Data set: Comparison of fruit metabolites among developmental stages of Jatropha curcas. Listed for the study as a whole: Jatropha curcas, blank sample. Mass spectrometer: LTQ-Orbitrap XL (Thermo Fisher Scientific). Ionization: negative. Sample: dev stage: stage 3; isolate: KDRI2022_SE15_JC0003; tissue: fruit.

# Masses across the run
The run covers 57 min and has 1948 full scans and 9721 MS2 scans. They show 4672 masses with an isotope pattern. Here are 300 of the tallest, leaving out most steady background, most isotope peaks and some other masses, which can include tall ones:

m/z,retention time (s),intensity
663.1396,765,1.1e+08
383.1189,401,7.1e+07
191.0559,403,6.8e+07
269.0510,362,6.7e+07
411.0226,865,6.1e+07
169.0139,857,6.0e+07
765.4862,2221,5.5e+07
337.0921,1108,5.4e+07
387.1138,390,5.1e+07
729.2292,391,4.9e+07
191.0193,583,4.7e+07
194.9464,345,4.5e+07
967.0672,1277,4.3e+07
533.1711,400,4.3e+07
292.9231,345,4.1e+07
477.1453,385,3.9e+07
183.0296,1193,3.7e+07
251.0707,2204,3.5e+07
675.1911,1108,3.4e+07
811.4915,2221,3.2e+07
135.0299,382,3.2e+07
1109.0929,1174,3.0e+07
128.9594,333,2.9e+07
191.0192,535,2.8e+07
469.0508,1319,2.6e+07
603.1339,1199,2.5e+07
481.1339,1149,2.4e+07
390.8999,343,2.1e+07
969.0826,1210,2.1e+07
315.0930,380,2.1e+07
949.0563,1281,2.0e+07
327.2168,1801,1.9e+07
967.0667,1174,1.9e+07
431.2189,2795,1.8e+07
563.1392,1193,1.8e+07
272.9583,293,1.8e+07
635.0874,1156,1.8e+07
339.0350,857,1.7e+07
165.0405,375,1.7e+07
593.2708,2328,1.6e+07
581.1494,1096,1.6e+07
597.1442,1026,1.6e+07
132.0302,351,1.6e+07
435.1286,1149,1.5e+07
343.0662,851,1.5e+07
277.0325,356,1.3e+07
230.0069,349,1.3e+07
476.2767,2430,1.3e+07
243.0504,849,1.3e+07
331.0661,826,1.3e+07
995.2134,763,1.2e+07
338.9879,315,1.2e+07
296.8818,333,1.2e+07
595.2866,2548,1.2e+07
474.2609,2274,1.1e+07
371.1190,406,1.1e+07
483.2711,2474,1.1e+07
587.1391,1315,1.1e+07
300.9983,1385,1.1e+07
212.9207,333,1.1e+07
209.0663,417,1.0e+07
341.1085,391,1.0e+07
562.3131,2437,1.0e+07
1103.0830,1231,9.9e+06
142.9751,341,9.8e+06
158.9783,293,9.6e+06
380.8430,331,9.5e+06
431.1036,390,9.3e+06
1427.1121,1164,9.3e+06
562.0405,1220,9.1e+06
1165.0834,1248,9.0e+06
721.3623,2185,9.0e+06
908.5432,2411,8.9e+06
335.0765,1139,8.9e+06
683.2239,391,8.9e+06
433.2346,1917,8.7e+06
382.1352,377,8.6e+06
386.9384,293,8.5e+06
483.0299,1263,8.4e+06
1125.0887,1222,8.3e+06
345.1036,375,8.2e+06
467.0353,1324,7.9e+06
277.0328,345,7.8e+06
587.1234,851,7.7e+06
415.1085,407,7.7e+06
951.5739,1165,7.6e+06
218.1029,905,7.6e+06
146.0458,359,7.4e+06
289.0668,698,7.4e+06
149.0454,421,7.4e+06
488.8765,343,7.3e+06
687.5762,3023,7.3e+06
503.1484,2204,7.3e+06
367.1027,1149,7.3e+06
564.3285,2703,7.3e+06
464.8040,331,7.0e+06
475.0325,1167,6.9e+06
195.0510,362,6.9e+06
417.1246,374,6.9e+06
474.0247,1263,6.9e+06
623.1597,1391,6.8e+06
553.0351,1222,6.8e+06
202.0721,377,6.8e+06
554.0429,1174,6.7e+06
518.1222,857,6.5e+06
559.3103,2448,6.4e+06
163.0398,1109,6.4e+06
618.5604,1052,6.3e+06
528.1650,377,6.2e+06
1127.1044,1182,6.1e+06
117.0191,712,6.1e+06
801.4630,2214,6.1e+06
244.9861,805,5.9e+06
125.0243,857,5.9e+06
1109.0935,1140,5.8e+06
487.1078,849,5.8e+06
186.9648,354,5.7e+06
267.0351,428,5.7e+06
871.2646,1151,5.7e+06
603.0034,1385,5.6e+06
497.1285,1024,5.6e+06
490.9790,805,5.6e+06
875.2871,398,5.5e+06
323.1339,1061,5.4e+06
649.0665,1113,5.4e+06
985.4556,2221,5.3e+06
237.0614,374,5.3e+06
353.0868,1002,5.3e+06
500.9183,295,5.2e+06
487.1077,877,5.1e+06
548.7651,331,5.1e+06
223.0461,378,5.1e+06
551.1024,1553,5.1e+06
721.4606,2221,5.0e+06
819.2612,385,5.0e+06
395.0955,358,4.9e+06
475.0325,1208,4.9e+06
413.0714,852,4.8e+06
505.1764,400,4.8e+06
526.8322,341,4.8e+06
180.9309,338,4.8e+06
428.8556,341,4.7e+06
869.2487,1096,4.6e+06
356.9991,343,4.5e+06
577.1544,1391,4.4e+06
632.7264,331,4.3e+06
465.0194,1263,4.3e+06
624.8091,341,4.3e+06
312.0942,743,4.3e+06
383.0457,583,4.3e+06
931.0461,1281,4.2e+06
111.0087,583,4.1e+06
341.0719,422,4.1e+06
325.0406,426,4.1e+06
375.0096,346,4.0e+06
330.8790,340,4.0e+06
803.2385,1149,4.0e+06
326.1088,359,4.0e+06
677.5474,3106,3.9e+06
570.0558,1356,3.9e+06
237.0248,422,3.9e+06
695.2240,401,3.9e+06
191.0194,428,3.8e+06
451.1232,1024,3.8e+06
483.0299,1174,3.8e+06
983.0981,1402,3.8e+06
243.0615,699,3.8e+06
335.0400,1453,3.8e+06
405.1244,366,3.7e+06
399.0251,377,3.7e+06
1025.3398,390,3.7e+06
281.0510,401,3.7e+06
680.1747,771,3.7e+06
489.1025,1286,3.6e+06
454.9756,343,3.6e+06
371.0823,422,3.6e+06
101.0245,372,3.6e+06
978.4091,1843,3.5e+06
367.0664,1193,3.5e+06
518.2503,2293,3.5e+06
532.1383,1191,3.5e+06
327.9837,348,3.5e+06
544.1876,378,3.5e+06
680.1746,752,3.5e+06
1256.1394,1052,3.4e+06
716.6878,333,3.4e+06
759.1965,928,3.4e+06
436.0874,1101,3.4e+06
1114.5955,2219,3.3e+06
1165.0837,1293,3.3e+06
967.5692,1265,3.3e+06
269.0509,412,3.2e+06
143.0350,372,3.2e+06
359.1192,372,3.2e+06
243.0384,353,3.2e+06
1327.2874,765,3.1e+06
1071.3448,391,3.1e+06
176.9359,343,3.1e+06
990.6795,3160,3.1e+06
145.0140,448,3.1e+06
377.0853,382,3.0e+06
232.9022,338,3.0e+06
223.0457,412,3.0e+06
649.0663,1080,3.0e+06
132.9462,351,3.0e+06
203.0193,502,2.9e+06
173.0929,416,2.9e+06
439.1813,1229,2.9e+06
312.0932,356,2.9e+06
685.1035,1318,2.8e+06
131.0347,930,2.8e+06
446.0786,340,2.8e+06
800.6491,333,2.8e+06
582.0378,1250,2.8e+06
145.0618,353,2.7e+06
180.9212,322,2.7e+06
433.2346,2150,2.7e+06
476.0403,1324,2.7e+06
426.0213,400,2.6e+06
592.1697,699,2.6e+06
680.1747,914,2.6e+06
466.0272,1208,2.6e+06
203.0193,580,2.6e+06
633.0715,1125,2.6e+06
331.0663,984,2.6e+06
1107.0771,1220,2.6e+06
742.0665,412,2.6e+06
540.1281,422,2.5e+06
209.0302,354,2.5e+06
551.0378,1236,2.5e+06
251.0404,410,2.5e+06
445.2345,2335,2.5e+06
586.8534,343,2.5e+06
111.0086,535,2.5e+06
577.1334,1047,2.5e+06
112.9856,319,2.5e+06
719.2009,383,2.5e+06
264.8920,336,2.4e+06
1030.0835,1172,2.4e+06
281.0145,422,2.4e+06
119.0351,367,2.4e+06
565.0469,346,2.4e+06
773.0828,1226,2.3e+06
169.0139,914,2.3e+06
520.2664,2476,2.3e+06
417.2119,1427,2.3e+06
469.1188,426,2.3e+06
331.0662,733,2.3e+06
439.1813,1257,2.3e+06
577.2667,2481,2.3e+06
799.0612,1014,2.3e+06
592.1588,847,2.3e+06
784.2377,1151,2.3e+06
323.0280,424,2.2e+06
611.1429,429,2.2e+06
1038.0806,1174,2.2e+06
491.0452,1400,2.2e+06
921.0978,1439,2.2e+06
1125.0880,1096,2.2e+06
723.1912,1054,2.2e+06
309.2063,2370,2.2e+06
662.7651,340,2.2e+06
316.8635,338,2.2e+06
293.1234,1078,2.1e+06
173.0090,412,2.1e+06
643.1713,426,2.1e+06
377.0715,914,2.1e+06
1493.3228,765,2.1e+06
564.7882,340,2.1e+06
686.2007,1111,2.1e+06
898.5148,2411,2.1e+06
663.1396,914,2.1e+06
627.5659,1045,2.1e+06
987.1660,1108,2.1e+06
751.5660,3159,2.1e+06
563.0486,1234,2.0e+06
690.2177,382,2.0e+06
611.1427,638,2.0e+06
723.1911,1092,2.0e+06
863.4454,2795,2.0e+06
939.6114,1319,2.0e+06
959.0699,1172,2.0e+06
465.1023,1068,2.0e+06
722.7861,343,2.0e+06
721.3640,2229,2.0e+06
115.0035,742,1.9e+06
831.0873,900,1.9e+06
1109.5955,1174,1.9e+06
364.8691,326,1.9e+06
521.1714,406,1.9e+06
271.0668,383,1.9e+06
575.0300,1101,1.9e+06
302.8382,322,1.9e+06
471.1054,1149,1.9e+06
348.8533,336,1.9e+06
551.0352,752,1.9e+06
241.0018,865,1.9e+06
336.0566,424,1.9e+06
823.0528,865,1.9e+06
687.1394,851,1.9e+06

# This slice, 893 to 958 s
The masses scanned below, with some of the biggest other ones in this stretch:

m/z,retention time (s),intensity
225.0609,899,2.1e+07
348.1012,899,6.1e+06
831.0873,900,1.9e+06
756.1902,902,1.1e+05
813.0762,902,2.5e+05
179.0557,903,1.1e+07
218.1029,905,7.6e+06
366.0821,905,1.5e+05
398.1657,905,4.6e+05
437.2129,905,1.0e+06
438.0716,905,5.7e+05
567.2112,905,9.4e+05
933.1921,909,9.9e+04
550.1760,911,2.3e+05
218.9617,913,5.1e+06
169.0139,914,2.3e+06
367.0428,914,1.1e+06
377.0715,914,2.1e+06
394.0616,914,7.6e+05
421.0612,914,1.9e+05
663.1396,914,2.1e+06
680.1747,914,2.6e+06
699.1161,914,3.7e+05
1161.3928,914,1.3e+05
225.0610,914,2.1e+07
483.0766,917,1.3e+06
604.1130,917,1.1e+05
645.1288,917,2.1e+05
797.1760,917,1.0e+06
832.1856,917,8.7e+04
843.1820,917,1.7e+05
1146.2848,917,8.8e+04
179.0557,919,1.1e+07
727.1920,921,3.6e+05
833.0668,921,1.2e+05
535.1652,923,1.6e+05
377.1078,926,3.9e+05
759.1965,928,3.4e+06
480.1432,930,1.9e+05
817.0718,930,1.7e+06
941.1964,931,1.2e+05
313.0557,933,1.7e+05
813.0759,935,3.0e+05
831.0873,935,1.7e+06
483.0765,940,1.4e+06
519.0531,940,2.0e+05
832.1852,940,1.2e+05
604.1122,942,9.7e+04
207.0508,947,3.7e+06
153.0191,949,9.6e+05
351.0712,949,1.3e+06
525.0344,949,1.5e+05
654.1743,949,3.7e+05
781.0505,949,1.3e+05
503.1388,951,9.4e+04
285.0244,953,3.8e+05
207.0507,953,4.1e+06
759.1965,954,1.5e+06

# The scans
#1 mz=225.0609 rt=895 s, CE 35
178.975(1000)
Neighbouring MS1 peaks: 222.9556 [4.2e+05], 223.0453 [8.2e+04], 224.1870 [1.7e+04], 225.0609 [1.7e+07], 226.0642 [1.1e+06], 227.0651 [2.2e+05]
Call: Best ion formula, uncertain: C7H13O8-. A better scan would help confirm this. Some main peaks are unassigned, so the spectrum may be mixed.

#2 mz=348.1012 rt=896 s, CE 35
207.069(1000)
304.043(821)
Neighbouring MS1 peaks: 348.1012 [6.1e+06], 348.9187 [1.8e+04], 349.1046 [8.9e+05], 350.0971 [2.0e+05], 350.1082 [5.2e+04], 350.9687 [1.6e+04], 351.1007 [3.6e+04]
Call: Best ion formula, uncertain: C16H18N3O4S-. A better scan would help confirm this.

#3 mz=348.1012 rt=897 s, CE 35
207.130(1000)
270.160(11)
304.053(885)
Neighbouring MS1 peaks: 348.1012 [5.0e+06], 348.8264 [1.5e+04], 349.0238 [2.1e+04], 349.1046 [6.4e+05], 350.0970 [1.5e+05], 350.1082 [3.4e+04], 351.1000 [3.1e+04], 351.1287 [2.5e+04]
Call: Best ion formula, uncertain: C16H18N3O4S-. A better scan would help confirm this. Some main peaks are unassigned, so the spectrum may be mixed.

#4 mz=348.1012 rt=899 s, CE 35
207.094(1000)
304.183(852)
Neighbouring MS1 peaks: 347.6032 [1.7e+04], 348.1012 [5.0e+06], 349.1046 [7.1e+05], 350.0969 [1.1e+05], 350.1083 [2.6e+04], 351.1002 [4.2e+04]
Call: [M-H]- of C16H19N3O4S; a weak lead is Ampicillin, CC1(C)SC2C(NC(=O)C(N)c3ccccc3)C(=O)N2C1C(=O)O or something close to it. A better scan would help confirm this.

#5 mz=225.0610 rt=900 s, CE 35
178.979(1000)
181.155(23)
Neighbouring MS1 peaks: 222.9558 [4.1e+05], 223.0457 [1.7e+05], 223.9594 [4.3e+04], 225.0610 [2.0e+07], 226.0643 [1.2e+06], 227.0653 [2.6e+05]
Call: Best ion formula, uncertain: C7H13O8-. This ion alone may not settle the call. Some main peaks are unassigned, so the spectrum may be mixed.

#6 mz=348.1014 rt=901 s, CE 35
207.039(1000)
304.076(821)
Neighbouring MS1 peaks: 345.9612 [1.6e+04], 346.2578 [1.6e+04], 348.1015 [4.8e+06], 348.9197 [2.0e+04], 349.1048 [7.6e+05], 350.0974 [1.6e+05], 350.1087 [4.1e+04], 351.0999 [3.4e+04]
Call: [M-H]- of C16H19N3O4S; a weak lead is Ampicillin, CC1(C)SC2C(NC(=O)C(N)c3ccccc3)C(=O)N2C1C(=O)O or something close to it. A better scan would help confirm this.

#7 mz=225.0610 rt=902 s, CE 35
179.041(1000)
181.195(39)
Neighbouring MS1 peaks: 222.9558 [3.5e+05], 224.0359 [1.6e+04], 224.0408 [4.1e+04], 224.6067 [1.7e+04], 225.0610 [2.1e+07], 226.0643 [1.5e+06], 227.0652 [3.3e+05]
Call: Best ion formula, uncertain: C7H13O8-. This ion alone may not settle the call. Some main peaks are unassigned, so the spectrum may be mixed.

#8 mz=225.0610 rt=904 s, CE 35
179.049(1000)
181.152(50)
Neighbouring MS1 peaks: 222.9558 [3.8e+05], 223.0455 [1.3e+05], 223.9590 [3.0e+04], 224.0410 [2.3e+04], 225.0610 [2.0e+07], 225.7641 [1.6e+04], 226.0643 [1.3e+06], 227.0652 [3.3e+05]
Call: Best ion formula, uncertain: C7H13O8-. This ion alone may not settle the call. Some main peaks are unassigned, so the spectrum may be mixed.

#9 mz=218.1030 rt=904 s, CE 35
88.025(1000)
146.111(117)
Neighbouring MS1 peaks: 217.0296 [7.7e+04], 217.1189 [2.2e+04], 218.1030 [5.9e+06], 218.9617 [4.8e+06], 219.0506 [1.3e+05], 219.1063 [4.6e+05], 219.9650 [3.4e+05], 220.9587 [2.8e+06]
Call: Best ion formula, uncertain: C9H16NO5-. A better scan would help confirm this. Some main peaks are unassigned, so the spectrum may be mixed.

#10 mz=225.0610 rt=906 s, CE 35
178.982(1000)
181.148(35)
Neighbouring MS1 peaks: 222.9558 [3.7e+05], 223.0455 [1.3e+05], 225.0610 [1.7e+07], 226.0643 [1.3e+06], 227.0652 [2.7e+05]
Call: Best ion formula, uncertain: C7H13O8-. This ion alone may not settle the call. Some main peaks are unassigned, so the spectrum may be mixed.

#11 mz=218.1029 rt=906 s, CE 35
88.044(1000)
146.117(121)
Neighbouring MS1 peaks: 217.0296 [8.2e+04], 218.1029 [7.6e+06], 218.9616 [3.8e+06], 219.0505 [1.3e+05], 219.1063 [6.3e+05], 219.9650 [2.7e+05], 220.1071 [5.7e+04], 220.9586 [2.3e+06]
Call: Best ion formula, uncertain: C9H16NO5-. A better scan would help confirm this. Some main peaks are unassigned, so the spectrum may be mixed.

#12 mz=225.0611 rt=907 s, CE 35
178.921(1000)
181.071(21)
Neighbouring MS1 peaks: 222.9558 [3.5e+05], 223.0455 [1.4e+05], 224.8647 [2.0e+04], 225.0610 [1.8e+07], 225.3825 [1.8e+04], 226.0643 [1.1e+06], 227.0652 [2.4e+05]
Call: Best ion formula, uncertain: C7H13O8-. This ion alone may not settle the call. Some main peaks are unassigned, so the spectrum may be mixed.

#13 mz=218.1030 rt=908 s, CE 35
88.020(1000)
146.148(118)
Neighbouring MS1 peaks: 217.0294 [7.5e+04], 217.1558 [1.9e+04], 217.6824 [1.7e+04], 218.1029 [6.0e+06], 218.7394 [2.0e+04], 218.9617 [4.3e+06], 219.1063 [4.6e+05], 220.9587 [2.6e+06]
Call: Best ion formula, uncertain: C9H16NO5-. A better scan would help confirm this.
Structure candidates for C9H17NO5 [M-H]-, most likely first:
  pantothenic acid, CC(C)(CO)C(O)C(=O)NCCC(=O)O (21%)
  not listed (79%)

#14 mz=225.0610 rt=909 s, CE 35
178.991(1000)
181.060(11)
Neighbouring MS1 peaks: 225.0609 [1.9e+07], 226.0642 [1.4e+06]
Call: Best ion formula, uncertain: C7H13O8-. This ion alone may not settle the call. Some main peaks are unassigned, so the spectrum may be mixed.

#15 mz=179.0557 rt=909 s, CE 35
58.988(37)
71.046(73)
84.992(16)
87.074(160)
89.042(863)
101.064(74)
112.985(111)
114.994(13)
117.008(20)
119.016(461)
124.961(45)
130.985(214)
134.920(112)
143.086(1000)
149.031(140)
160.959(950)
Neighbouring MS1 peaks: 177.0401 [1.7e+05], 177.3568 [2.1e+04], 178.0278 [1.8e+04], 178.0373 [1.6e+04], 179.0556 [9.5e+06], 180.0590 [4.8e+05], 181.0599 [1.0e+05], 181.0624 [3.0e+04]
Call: Best ion formula, uncertain: C6H11O6-. A better scan would help confirm this. Some main peaks are unassigned, so the spectrum may be mixed.

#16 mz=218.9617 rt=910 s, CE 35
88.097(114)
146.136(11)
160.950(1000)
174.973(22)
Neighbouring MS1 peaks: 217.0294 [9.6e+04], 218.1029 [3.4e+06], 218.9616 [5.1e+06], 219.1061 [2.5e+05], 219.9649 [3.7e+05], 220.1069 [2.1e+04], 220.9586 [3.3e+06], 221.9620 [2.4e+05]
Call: Likely inorganic or metal-containing ion.

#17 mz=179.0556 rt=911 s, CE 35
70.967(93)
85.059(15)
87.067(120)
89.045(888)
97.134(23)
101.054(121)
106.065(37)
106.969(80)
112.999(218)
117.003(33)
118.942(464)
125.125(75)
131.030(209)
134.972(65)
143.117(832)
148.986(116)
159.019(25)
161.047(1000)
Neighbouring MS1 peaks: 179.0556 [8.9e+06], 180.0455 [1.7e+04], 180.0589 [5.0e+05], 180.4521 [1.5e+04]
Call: Best ion formula, uncertain: C6H11O6-. A better scan would help confirm this.

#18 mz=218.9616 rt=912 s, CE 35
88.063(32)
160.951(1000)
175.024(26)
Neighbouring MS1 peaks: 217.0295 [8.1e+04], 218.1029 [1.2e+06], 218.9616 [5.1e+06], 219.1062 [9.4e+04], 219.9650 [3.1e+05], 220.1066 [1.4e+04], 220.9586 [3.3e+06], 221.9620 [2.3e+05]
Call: The ion is C8H5Cl2O3-. A better scan would help confirm this. Some main peaks are unassigned, so the spectrum may be mixed.

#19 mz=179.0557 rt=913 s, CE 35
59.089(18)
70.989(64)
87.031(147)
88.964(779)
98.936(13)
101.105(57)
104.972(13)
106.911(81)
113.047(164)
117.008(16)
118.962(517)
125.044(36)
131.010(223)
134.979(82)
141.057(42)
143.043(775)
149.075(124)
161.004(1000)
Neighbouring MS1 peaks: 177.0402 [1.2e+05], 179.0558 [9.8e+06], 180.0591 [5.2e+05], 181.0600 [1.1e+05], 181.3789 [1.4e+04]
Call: Best ion formula, uncertain: C6H11O6-. A better scan would help confirm this. Some main peaks are unassigned, so the spectrum may be mixed.

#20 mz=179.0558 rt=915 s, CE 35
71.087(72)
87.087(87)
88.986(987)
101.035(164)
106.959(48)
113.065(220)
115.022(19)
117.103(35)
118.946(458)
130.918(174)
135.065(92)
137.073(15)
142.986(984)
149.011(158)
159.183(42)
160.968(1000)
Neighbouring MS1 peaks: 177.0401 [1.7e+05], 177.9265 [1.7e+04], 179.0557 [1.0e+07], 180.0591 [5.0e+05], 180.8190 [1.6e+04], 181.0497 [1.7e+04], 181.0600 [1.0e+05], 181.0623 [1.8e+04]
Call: Best ion formula, uncertain: C6H11O6-. A better scan would help confirm this. Some main peaks are unassigned, so the spectrum may be mixed.

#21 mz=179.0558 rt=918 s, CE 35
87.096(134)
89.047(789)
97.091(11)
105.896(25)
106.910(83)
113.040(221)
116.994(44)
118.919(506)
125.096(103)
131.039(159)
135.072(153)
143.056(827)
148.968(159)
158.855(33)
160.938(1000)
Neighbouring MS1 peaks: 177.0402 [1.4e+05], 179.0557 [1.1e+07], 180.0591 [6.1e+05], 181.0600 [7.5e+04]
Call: Best ion formula, uncertain: C6H11O6-. A better scan would help confirm this. Some main peaks are unassigned, so the spectrum may be mixed.

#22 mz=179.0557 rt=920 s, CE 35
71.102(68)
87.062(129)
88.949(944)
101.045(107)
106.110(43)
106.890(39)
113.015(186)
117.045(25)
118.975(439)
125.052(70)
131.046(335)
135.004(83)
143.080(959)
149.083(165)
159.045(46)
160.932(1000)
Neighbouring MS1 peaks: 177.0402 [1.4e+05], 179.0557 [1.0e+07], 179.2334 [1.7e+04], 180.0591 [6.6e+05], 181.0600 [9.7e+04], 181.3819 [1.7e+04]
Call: Best ion formula, uncertain: C6H11O6-. A better scan would help confirm this. Some main peaks are unassigned, so the spectrum may be mixed.

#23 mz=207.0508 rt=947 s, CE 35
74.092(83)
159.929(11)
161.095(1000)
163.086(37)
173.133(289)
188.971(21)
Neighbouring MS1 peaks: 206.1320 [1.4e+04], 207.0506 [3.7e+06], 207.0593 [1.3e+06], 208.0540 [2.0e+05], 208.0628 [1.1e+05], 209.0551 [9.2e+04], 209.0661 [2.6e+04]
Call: Best ion formula, uncertain: C11H11O2S-. May be an in-source fragment. Some main peaks are unassigned, so the spectrum may be mixed.

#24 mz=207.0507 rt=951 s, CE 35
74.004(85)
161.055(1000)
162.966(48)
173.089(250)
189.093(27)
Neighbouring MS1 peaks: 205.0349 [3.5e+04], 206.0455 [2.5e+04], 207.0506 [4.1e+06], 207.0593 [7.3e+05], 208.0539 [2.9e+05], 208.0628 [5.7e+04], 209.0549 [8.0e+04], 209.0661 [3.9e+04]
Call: Best ion formula, uncertain: C11H11O2S-. May be an in-source fragment. Some main peaks are unassigned, so the spectrum may be mixed.

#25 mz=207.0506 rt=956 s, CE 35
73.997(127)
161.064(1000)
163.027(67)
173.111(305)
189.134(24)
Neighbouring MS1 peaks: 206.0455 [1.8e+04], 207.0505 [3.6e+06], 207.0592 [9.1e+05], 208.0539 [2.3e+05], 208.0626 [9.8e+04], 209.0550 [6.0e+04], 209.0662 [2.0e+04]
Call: Best ion formula, uncertain: C7H11O7-. This ion alone may not settle the call. Some main peaks are unassigned, so the spectrum may be mixed.

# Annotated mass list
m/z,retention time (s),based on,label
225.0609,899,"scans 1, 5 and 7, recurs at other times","tentatively C7H13O8- (the spectrum may be mixed) (perhaps background, or a peak's tail)"
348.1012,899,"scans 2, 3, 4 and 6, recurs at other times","tentatively Ampicillin or an isomer, C16H19N3O4S [M-H]- (perhaps background, or a peak's tail)"
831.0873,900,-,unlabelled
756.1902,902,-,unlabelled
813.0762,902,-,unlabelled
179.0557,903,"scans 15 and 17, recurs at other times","tentatively C6H11O6- (the spectrum may be mixed) (perhaps background, or a peak's tail)"
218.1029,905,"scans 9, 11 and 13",tentatively C9H16NO5- (the spectrum may be mixed)
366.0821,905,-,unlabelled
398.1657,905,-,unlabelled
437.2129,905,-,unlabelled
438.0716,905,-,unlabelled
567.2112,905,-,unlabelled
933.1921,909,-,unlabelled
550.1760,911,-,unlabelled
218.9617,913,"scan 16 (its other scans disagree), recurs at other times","probably an inorganic or metal-containing ion (perhaps background, or a peak's tail)"
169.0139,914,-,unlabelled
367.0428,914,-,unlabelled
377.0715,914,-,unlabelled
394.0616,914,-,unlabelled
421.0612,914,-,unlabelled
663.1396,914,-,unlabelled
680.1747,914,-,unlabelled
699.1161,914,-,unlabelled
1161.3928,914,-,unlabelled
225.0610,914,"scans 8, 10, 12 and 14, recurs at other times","tentatively C7H13O8- (the spectrum may be mixed) (perhaps background, or a peak's tail)"
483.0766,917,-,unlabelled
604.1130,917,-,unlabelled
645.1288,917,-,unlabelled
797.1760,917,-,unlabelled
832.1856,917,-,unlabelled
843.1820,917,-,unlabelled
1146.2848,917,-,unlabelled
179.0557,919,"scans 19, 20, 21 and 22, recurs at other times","tentatively C6H11O6- (the spectrum may be mixed) (perhaps background, or a peak's tail)"
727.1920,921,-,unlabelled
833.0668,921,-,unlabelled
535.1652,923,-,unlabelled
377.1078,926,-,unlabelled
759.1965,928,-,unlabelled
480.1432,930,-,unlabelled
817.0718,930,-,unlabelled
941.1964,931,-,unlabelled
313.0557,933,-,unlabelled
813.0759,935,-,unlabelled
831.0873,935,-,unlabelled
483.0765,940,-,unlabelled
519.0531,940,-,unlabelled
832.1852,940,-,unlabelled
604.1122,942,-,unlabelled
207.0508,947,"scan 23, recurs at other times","tentatively C11H11O2S- (the spectrum may be mixed) (perhaps background, or a peak's tail)"
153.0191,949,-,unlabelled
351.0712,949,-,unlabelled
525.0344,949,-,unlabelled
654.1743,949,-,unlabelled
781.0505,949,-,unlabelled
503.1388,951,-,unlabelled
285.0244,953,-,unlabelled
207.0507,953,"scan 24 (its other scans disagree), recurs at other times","tentatively C11H11O2S- (the spectrum may be mixed) (perhaps background, or a peak's tail)"
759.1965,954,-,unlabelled